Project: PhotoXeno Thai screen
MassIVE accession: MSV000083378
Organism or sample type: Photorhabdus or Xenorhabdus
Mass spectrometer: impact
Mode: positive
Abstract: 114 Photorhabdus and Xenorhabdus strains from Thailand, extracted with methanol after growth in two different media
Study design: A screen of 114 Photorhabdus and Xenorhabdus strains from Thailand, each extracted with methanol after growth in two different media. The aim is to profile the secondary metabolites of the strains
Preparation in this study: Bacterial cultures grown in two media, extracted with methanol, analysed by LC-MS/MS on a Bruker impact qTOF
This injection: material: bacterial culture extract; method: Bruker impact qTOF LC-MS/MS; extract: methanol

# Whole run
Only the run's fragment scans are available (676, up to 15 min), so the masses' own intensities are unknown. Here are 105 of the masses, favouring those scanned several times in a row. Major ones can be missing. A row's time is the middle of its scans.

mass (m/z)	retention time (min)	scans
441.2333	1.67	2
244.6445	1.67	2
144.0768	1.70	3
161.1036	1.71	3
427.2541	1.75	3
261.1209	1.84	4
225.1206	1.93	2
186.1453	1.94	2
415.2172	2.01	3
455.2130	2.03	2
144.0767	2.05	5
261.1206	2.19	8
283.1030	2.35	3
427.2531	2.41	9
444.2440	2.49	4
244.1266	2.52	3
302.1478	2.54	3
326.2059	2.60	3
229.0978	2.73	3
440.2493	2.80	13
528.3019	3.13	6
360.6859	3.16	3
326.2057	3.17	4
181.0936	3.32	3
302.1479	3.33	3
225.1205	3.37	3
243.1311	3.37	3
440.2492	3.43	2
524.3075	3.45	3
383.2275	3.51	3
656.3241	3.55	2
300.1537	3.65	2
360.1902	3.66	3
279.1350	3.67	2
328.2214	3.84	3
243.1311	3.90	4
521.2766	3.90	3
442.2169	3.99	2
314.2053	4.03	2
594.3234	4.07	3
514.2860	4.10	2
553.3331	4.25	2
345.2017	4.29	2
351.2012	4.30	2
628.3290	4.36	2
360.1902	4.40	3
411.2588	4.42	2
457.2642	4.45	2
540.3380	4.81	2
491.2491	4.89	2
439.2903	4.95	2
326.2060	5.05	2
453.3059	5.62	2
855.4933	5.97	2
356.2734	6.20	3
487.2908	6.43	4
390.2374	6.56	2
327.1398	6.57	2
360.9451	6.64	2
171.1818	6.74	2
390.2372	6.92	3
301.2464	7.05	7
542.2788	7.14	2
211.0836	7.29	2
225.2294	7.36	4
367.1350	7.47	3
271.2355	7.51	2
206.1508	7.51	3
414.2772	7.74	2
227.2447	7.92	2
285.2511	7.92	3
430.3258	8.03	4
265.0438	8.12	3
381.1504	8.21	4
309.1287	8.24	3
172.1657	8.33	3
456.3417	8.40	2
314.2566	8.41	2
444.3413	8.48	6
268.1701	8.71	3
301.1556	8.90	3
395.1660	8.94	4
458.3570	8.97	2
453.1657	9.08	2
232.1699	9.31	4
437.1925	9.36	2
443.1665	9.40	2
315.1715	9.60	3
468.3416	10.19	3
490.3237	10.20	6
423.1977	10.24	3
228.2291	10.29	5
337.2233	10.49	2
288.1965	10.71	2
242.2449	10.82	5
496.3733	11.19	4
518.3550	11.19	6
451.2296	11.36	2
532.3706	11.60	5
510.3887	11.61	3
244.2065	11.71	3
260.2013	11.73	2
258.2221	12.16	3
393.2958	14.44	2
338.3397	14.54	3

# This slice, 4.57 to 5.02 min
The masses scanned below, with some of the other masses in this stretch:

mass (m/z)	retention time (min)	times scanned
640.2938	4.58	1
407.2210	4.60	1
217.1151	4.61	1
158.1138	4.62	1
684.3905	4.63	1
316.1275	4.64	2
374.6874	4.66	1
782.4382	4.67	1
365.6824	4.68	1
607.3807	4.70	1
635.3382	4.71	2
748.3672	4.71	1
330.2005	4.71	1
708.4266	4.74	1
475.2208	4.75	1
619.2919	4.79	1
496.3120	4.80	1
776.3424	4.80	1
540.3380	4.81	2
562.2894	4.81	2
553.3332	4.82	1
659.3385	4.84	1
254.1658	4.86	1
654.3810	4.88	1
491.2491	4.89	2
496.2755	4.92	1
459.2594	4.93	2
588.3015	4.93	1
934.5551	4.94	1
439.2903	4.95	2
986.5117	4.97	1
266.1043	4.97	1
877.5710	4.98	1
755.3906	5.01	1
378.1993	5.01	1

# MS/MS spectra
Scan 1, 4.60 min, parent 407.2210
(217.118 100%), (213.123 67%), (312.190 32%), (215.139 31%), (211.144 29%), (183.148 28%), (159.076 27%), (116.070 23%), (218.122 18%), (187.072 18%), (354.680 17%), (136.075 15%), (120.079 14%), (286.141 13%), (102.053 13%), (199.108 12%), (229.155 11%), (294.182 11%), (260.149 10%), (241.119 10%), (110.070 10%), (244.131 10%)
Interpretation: Low-mass fragments fit 116.070 C5H10NO2+, 102.053 C4H8NO2+. No confident formula. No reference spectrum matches.

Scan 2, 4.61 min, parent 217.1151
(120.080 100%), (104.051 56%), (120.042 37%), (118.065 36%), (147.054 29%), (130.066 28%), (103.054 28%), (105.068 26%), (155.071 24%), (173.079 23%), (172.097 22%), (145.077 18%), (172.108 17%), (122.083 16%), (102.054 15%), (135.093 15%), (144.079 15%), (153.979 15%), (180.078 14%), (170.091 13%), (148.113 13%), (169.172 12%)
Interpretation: Low-mass fragments fit 102.054 C4H8NO2+. No confident formula. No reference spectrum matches.

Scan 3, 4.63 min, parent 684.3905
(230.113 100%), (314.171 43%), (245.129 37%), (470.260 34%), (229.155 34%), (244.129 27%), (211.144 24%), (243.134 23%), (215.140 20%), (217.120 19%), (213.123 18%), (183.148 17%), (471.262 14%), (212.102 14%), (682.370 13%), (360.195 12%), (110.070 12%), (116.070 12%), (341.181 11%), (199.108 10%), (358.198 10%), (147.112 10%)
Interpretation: Low-mass fragments fit 116.070 C5H10NO2+. No confident formula. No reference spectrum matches.

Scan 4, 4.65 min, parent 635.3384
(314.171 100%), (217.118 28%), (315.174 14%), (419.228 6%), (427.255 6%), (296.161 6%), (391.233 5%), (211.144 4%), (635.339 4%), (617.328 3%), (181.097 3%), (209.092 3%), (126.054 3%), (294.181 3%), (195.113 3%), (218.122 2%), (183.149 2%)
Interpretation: Likely formula C30H46N6O9 ([M+H]+, ion C30H47N6O9+). (p = 0.93). Likely class: Polypeptides.
Chance of each structure for C30H46N6O9 [M+H]+:
CC(C)CC(NC(=O)C1CCCN1C(=O)C1CCC(=O)N1)C(=O)N1CCCC1C(=O)N1CCCC1C(=O)NC(C(=O)O)C(C)O (in silico) 13%
CCC(C)C(NC(=O)C1CCCN1C(=O)C1CCC(=O)N1)C(=O)N1CCCC1C(=O)N1CCCC1C(=O)NC(C(=O)O)C(C)O (in silico) 3%
other 84%

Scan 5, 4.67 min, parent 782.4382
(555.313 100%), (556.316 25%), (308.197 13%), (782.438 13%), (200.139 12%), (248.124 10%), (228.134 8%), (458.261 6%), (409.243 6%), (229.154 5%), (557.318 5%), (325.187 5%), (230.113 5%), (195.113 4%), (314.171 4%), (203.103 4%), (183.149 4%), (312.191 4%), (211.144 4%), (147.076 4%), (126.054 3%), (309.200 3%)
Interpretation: [M+H]+ of C35H59N9O11; a weak lead is CCC(C)C(NC(=O)C(N)CC(N)=O)C(=O)N1CCCC1C(=O)N1CCCC1C(=O)NC(CC(C)C)C(=O)NC(C(=O)NC(CCC(N)=O)C(=O)O)C(C)O or something close to it. (p = 0.52). Likely class: Polypeptides.
Chance of each structure for C35H59N9O11 [M+H]+:
CCC(C)C(NC(=O)C(N)CC(N)=O)C(=O)N1CCCC1C(=O)N1CCCC1C(=O)NC(CC(C)C)C(=O)NC(C(=O)NC(CCC(N)=O)C(=O)O)C(C)O 26%
other 74%
Peak assignments:
195.113: C10H15N2O2+
200.139: C9H18N3O2+
228.134: C10H18N3O3+
229.154: C11H21N2O3+
782.438: precursor

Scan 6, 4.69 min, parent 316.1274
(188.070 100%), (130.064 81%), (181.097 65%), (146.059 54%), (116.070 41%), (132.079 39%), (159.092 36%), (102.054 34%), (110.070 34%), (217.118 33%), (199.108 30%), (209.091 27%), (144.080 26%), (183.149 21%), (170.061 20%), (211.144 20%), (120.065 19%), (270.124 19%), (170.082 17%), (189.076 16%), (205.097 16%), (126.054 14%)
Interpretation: Likely formula C16H17N3O4 ([M+H]+, ion C16H18N3O4+). (p = 0.86). Likely class: Carboxylic acids and derivatives.
Chance of each structure:
Golotimod, NC(CCC(=O)NC(Cc1c[nH]c2ccccc12)C(=O)O)C(=O)O as [M+H-H2O]+ 10%
PyroGlu-Trp, O=C1CCC(C(=O)NC(Cc2c[nH]c3ccccc23)C(=O)O)N1 as [M+H]+ 9%
other 81%
Peak assignments:
102.054: C4H8NO2+
110.070: C5H8N3+
116.070: C5H10NO2+
120.065: C4H10NO3+
126.054: C6H8NO2+
130.064: C9H8N+
132.079: C9H10N+
144.080: C10H10N+
146.059: C9H8NO+
159.092: C10H11N2+
181.097: C9H13N2O2+
188.070: C11H10NO2+
205.097: C11H13N2O2+
209.091: C10H13N2O3+
270.124: C15H16N3O2+ (CH2O2 lost)

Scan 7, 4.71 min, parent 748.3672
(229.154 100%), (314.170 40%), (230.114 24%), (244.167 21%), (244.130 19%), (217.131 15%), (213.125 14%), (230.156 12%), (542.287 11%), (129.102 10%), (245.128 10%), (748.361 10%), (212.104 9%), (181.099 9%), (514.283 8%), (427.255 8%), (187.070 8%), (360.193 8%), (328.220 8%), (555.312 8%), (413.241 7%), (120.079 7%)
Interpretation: Ion formula probably C35H54N7O9S+. This scan alone may not settle the call. (p = 0.69).
Chance of each structure for C35H53N7O9S [M+H]+:
CSCCC(NC(=O)C(N)CCC(=O)O)C(=O)N1CCCC1C(=O)NC(Cc1ccccc1)C(=O)N1CCCC1C(=O)NC(CCCCN)C(=O)O 24%
CSCCC(N)C(=O)NC(CCC(=O)O)C(=O)N1CCCC1C(=O)NC(Cc1ccccc1)C(=O)N1CCCC1C(=O)NC(CCCCN)C(=O)O (in silico) 3%
other 73%
Peak assignments:
129.102: C6H13N2O+
213.125: C15H17O+
229.154: C11H21N2O3+

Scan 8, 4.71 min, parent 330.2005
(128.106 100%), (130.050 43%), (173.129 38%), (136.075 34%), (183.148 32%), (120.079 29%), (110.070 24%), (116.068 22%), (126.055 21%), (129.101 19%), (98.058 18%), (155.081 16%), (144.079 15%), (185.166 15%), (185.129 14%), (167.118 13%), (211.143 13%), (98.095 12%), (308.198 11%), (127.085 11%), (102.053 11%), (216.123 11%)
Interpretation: Ion formula probably C15H28N3O5+. This scan alone may not settle the call. (p = 0.72).
Peak assignments:
98.058: C5H8NO+
98.095: C6H12N+
102.053: C4H8NO2+
110.070: C5H8N3+
116.068: C5H10NO2+
126.055: C6H8NO2+
127.085: C6H11N2O+
128.106: C7H14NO+
129.101: C6H13N2O+
130.050: C5H8NO3+
136.075: C8H10NO+
144.079: C10H10N+
155.081: C7H11N2O2+
167.118: C9H15N2O+
173.129: C8H17N2O2+
183.148: C10H19N2O+
185.129: C9H17N2O2+
211.143: C11H19N2O2+
216.123: C10H18NO4+

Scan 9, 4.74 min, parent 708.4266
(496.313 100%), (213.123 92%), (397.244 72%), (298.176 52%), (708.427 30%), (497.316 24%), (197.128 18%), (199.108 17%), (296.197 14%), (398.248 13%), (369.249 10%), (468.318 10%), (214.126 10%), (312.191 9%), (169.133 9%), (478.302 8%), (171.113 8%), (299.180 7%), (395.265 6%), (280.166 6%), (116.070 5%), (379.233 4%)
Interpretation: Likely CC(C)C(NC(=O)C(NC(=O)C1CCCN1C(=O)C(N)C(C)O)C(C)C)C(=O)NC(C(=O)N1CCCC1C(=O)N1CCCC1C(=O)O)C(C)C or a close isomer (C34H57N7O9, [M+H]+). (p = 0.79). Likely class: Polypeptides.
Peak assignments:
116.070: C5H10NO2+
169.133: C9H17N2O+
171.113: C8H15N2O2+
197.128: C10H17N2O2+
199.108: C9H15N2O3+
213.123: C10H17N2O3+
708.427: precursor

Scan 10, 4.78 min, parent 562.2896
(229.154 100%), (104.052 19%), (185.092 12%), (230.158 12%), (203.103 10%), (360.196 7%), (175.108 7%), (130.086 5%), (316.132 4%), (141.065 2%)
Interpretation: Likely formula C24H43N5O8S ([M+H]+, ion C24H44N5O8S+). (p = 0.91).
Peak assignments:
104.052: C4H10NS+
130.086: C6H12NO2+
175.108: C7H15N2O3+
185.092: C8H13N2O3+
203.103: C8H15N2O4+
229.154: C11H21N2O3+
316.132: C13H22N3O4S+

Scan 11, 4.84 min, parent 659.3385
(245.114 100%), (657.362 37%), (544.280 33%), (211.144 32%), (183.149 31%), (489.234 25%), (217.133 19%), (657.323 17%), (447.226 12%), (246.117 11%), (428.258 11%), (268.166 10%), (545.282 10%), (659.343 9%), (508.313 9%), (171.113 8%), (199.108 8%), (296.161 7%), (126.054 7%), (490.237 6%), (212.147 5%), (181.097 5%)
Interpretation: Likely CC(NC(=O)C(N)C(C)C)C(=O)N1CCCC1C(=O)NC(Cc1ccccc1)C(=O)N1CCCC1C(=O)NC(CCC(=O)O)C(=O)O or a close isomer (C32H46N6O9, [M+H]+). (p = 0.71). Likely class: Carboxylic acids and derivatives. This scan alone may not settle the call.
Peak assignments:
126.054: C6H8NO2+
171.113: C8H15N2O2+
181.097: C9H13N2O2+
183.149: C10H19N2O+
199.108: C9H15N2O3+
211.144: C11H19N2O2+
217.133: C13H17N2O+
659.343: precursor

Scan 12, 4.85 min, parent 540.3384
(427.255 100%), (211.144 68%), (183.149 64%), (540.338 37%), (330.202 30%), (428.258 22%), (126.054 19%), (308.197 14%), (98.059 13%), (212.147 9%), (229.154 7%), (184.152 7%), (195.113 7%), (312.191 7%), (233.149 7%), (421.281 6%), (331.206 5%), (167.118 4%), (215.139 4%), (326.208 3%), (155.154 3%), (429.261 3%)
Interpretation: Likely formula C26H45N5O7 ([M+H]+, ion C26H46N5O7+). (p = 0.97).
Chance of each structure for C26H45N5O7 [M+H]+:
CCC(C)C(N)C(=O)N1CCCC1C(=O)N1CCCC1C(=O)NC(CC(C)C)C(=O)NC(C(=O)O)C(C)O 46%
CCC(C)C(N)C(=O)N1CCCC1C(=O)N1CCCC1C(=O)NC(C(=O)NC(C(=O)O)C(C)O)C(C)CC (in silico) 4%
CC(C)CC(N)C(=O)N1CCCC1C(=O)N1CCCC1C(=O)NC(CC(C)C)C(=O)NC(C(=O)O)C(C)O (in silico) 3%
other 47%
Peak assignments:
98.059: C5H8NO+
126.054: C6H8NO2+
167.118: C9H15N2O+
183.149: C10H19N2O+
195.113: C10H15N2O2+
211.144: C11H19N2O2+
229.154: C11H21N2O3+
233.149: C10H21N2O4+
308.197: C16H26N3O3+
312.191: C15H26N3O4+
421.281: C22H37N4O4+
540.338: precursor

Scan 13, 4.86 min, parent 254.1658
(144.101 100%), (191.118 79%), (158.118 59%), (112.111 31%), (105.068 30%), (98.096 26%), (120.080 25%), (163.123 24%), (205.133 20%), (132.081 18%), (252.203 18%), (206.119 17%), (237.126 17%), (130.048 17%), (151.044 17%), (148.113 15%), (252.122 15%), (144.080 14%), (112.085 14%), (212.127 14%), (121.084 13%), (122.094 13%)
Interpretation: Low-mass fragments fit 121.084 C5H13O3+, 112.111 C7H14N+, 98.096 C6H12N+. No confident formula. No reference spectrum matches.

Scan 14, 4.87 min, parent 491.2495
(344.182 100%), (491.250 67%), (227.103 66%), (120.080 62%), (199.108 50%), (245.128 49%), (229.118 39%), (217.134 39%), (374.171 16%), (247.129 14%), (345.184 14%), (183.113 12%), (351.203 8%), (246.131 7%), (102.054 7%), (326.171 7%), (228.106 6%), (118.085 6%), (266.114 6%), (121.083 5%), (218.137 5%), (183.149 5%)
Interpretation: Likely formula C24H34N4O7 ([M+H]+, ion C24H35N4O7+). (p = 0.98). Likely class: Polypeptides.
Chance of each structure for C24H34N4O7 [M+H]+:
CC(C)C(NC(=O)C(CCC(=O)O)NC(=O)C1CCCN1C(=O)C(N)Cc1ccccc1)C(=O)O (in silico) 23%
other 77%
Peak assignments:
102.054: C4H8NO2+
118.085: C5H12NO2+
183.113: C9H15N2O2+
183.149: C10H19N2O+
199.108: C9H15N2O3+
217.134: C13H17N2O+
491.250: precursor

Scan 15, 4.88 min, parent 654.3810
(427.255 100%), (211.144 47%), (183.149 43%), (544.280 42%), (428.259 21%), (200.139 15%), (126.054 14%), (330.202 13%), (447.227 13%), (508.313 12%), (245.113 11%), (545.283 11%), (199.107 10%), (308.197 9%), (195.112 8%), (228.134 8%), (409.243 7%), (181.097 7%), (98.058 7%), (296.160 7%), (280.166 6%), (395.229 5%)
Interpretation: [M+H]+ of C30H51N7O9; a weak lead is CCC(C)C(NC(=O)C(N)CC(N)=O)C(=O)N1CCCC1C(=O)N1CCCC1C(=O)NC(CC(C)C)C(=O)NC(C(=O)O)C(C)O or something close to it. (p = 0.52). Likely class: Polypeptides.
Chance of each structure for C30H51N7O9 [M+H]+:
CCC(C)C(NC(=O)C(N)CC(N)=O)C(=O)N1CCCC1C(=O)N1CCCC1C(=O)NC(CC(C)C)C(=O)NC(C(=O)O)C(C)O 37%
CC(C)CC(NC(=O)C1CCCN1C(=O)C1CCCN1C(=O)C(CC(C)C)NC(=O)C(N)CC(N)=O)C(=O)NC(C(=O)O)C(C)O 6%
other 57%
Peak assignments:
98.058: C5H8NO+
126.054: C6H8NO2+
181.097: C9H13N2O2+
183.149: C10H19N2O+
195.112: C10H15N2O2+
199.107: C9H15N2O3+
200.139: C9H18N3O2+
211.144: C11H19N2O2+
508.313: C25H42N5O6+

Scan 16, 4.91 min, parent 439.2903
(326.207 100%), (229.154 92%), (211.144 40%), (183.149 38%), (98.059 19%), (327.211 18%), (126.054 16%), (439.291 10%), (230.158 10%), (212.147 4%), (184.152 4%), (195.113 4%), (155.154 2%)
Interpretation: Likely formula C22H38N4O5 ([M+H]+, ion C22H39N4O5+). (p = 0.99). Likely class: Polypeptides.
Chance of each structure for C22H38N4O5 [M+H]+:
CC(C)CC(N)C(=O)N1CCCC1C(=O)N1CCCC1C(=O)NC(CC(C)C)C(=O)O 9%
CCC(C)C(N)C(=O)N1CCCC1C(=O)N1CCCC1C(=O)NC(CC(C)C)C(=O)O (in silico) 7%
CCC(C)C(NC(=O)C1CCCN1C(=O)C1CCCN1C(=O)C(N)CC(C)C)C(=O)O (in silico) 4%
CCC(C)C(N)C(=O)N1CCCC1C(=O)N1CCCC1C(=O)NC(C(=O)O)C(C)CC (in silico) 4%
other 76%
Peak assignments:
98.059: C5H8NO+
126.054: C6H8NO2+
183.149: C10H19N2O+
211.144: C11H19N2O2+
229.154: C11H21N2O3+
439.291: precursor

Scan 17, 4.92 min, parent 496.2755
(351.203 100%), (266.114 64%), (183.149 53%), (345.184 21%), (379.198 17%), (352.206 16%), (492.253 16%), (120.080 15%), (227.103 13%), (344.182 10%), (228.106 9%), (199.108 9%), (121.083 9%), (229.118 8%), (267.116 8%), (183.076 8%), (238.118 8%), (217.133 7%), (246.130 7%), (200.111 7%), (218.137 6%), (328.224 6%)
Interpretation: Likely formula C23H37N5O7 ([M+H]+, ion C23H38N5O7+). (p = 0.90). Likely class: Polypeptides. This scan alone may not settle the call.
Chance of each structure for C23H37N5O7 [M+H]+:
CCC(C)C(NC(=O)C1CCCN1C(=O)CNC(=O)C1CCC(=O)N1)C(=O)NC(C(=O)O)C(C)C (in silico) 12%
CC(C)CC(NC(=O)C1CCCN1C(=O)CNC(=O)C1CCC(=O)N1)C(=O)NC(C(=O)O)C(C)C (in silico) 3%
other 85%
Peak assignments:
183.076: C8H11N2O3+
183.149: C10H19N2O+
199.108: C9H15N2O3+
200.111: C7H14N5O2+
217.133: C13H17N2O+
229.118: C10H17N2O4+
246.130: C11H20NO5+
379.198: C18H27N4O5+

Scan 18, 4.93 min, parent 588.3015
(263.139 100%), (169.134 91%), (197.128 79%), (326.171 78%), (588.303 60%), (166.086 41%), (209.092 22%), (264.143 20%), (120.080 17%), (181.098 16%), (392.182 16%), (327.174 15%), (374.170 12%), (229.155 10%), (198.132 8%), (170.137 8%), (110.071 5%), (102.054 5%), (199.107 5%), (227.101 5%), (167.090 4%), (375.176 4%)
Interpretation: Likely formula C29H41N5O8 ([M+H]+, ion C29H42N5O8+). This scan alone may not settle the call. (p = 0.93).
Chance of each structure for C29H41N5O8 [M+H]+:
CC(C)C(NC(=O)C1CCCN1)C(=O)NC(CCC(=O)O)C(=O)N1CCCC1C(=O)NC(Cc1ccccc1)C(=O)O 44%
other 56%
Peak assignments:
102.054: C4H8NO2+
110.071: C5H8N3+
166.086: C9H12NO2+
169.134: C9H17N2O+
181.098: C9H13N2O2+
197.128: C10H17N2O2+
199.107: C9H15N2O3+
209.092: C10H13N2O3+
227.101: C10H15N2O4+
374.170: C19H24N3O5+
588.303: precursor

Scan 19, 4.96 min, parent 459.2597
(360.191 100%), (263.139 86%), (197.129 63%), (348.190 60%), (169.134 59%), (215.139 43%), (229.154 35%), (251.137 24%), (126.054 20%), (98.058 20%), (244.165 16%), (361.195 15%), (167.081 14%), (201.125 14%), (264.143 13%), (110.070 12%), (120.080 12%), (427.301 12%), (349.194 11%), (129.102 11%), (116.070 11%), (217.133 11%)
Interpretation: Ion formula probably C24H35N4O5+. (p = 0.57).
Peak assignments:
98.058: C5H8NO+
110.070: C5H8N3+
116.070: C5H10NO2+
126.054: C6H8NO2+
129.102: C6H13N2O+
167.081: C8H11N2O2+
169.134: C9H17N2O+
197.129: C10H17N2O2+
215.139: C10H19N2O3+
217.133: C13H17N2O+
229.154: C11H21N2O3+
244.165: C11H22N3O3+
251.137: C13H19N2O3+
360.191: C19H26N3O4+ (C5H9NO lost)

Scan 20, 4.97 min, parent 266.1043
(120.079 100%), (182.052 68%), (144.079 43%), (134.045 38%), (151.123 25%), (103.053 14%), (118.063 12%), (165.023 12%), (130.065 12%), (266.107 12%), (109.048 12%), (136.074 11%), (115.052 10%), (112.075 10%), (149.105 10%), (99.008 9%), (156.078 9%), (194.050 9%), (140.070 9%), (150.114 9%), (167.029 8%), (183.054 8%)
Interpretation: [M+H]+ of C11H15N5OS, probably CSc1nc(NCC=C(C)CO)c2[nH]cnc2n1. (p = 0.71).
Chance of each structure for C11H15N5OS [M+H]+:
CSc1nc(NCC=C(C)CO)c2[nH]cnc2n1 71%
other 29%
Peak assignments:
103.053: C8H7+
109.048: C4H5N4+
112.075: C6H10NO+
118.063: C8H8N+
130.065: C9H8N+
134.045: C5H4N5+
136.074: C8H10NO+
149.105: C9H13N2+
151.123: C9H15N2+
165.023: C6H5N4S+
266.107: precursor

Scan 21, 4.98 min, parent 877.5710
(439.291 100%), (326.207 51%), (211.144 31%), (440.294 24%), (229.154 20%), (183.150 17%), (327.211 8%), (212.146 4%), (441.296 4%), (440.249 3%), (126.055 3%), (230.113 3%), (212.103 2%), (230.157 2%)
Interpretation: Appears at about the same time as scan 16, and together they fit one molecule, C22H38N4O5, as [M+H]+ there and [2M+H]+ here. The ion is then C44H77N8O10+.
Peak assignments:
183.150: C10H19N2O+
211.144: C11H19N2O2+
229.154: C11H21N2O3+

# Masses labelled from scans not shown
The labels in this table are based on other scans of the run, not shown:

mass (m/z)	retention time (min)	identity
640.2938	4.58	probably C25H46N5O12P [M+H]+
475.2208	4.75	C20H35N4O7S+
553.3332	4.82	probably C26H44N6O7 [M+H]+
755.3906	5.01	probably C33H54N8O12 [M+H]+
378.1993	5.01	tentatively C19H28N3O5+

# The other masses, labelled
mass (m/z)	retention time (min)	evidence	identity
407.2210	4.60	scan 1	unknown
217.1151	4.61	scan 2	unknown
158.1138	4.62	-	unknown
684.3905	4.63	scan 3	unknown
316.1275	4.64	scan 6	probably C16H17N3O4 [M+H]+
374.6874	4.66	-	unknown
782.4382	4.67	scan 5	tentatively CCC(C)C(NC(=O)C(N)CC(N)=O)C(=O)N1CCCC1C(=O)N1CCCC1C(=O)NC(CC(C)C)C(=O)NC(C(=O)NC(CCC(N)=O)C(=O)O)C(C)O or an isomer, C35H59N9O11 [M+H]+
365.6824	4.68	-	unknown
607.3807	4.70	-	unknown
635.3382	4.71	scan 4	probably C30H46N6O9 [M+H]+
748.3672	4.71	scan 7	tentatively C35H54N7O9S+
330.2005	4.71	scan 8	tentatively C15H28N3O5+
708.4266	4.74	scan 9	likely CC(C)C(NC(=O)C(NC(=O)C1CCCN1C(=O)C(N)C(C)O)C(C)C)C(=O)NC(C(=O)N1CCCC1C(=O)N1CCCC1C(=O)O)C(C)C or an isomer, C34H57N7O9 [M+H]+
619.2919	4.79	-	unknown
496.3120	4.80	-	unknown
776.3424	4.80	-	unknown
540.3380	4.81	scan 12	probably C26H45N5O7 [M+H]+
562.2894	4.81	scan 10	probably C24H43N5O8S [M+H]+
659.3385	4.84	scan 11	likely CC(NC(=O)C(N)C(C)C)C(=O)N1CCCC1C(=O)NC(Cc1ccccc1)C(=O)N1CCCC1C(=O)NC(CCC(=O)O)C(=O)O or an isomer, C32H46N6O9 [M+H]+
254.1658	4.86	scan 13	unknown
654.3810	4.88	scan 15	tentatively CCC(C)C(NC(=O)C(N)CC(N)=O)C(=O)N1CCCC1C(=O)N1CCCC1C(=O)NC(CC(C)C)C(=O)NC(C(=O)O)C(C)O or an isomer, C30H51N7O9 [M+H]+
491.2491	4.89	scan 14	probably C24H34N4O7 [M+H]+
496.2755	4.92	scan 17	probably C23H37N5O7 [M+H]+
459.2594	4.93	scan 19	tentatively C24H35N4O5+
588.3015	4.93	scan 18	probably C29H41N5O8 [M+H]+
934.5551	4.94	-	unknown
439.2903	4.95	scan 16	probably C22H38N4O5 [M+H]+
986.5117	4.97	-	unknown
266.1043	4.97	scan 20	likely CSc1nc(NCC=C(C)CO)c2[nH]cnc2n1, C11H15N5OS [M+H]+
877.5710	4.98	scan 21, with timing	probably [2M+H]+ of the molecule that gives 439.2903 (C22H38N4O5)

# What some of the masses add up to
- At 4.95 min, 2 masses probably come from one molecule, C22H38N4O5: 439.2903 [M+H]+ and 877.5710 [2M+H]+.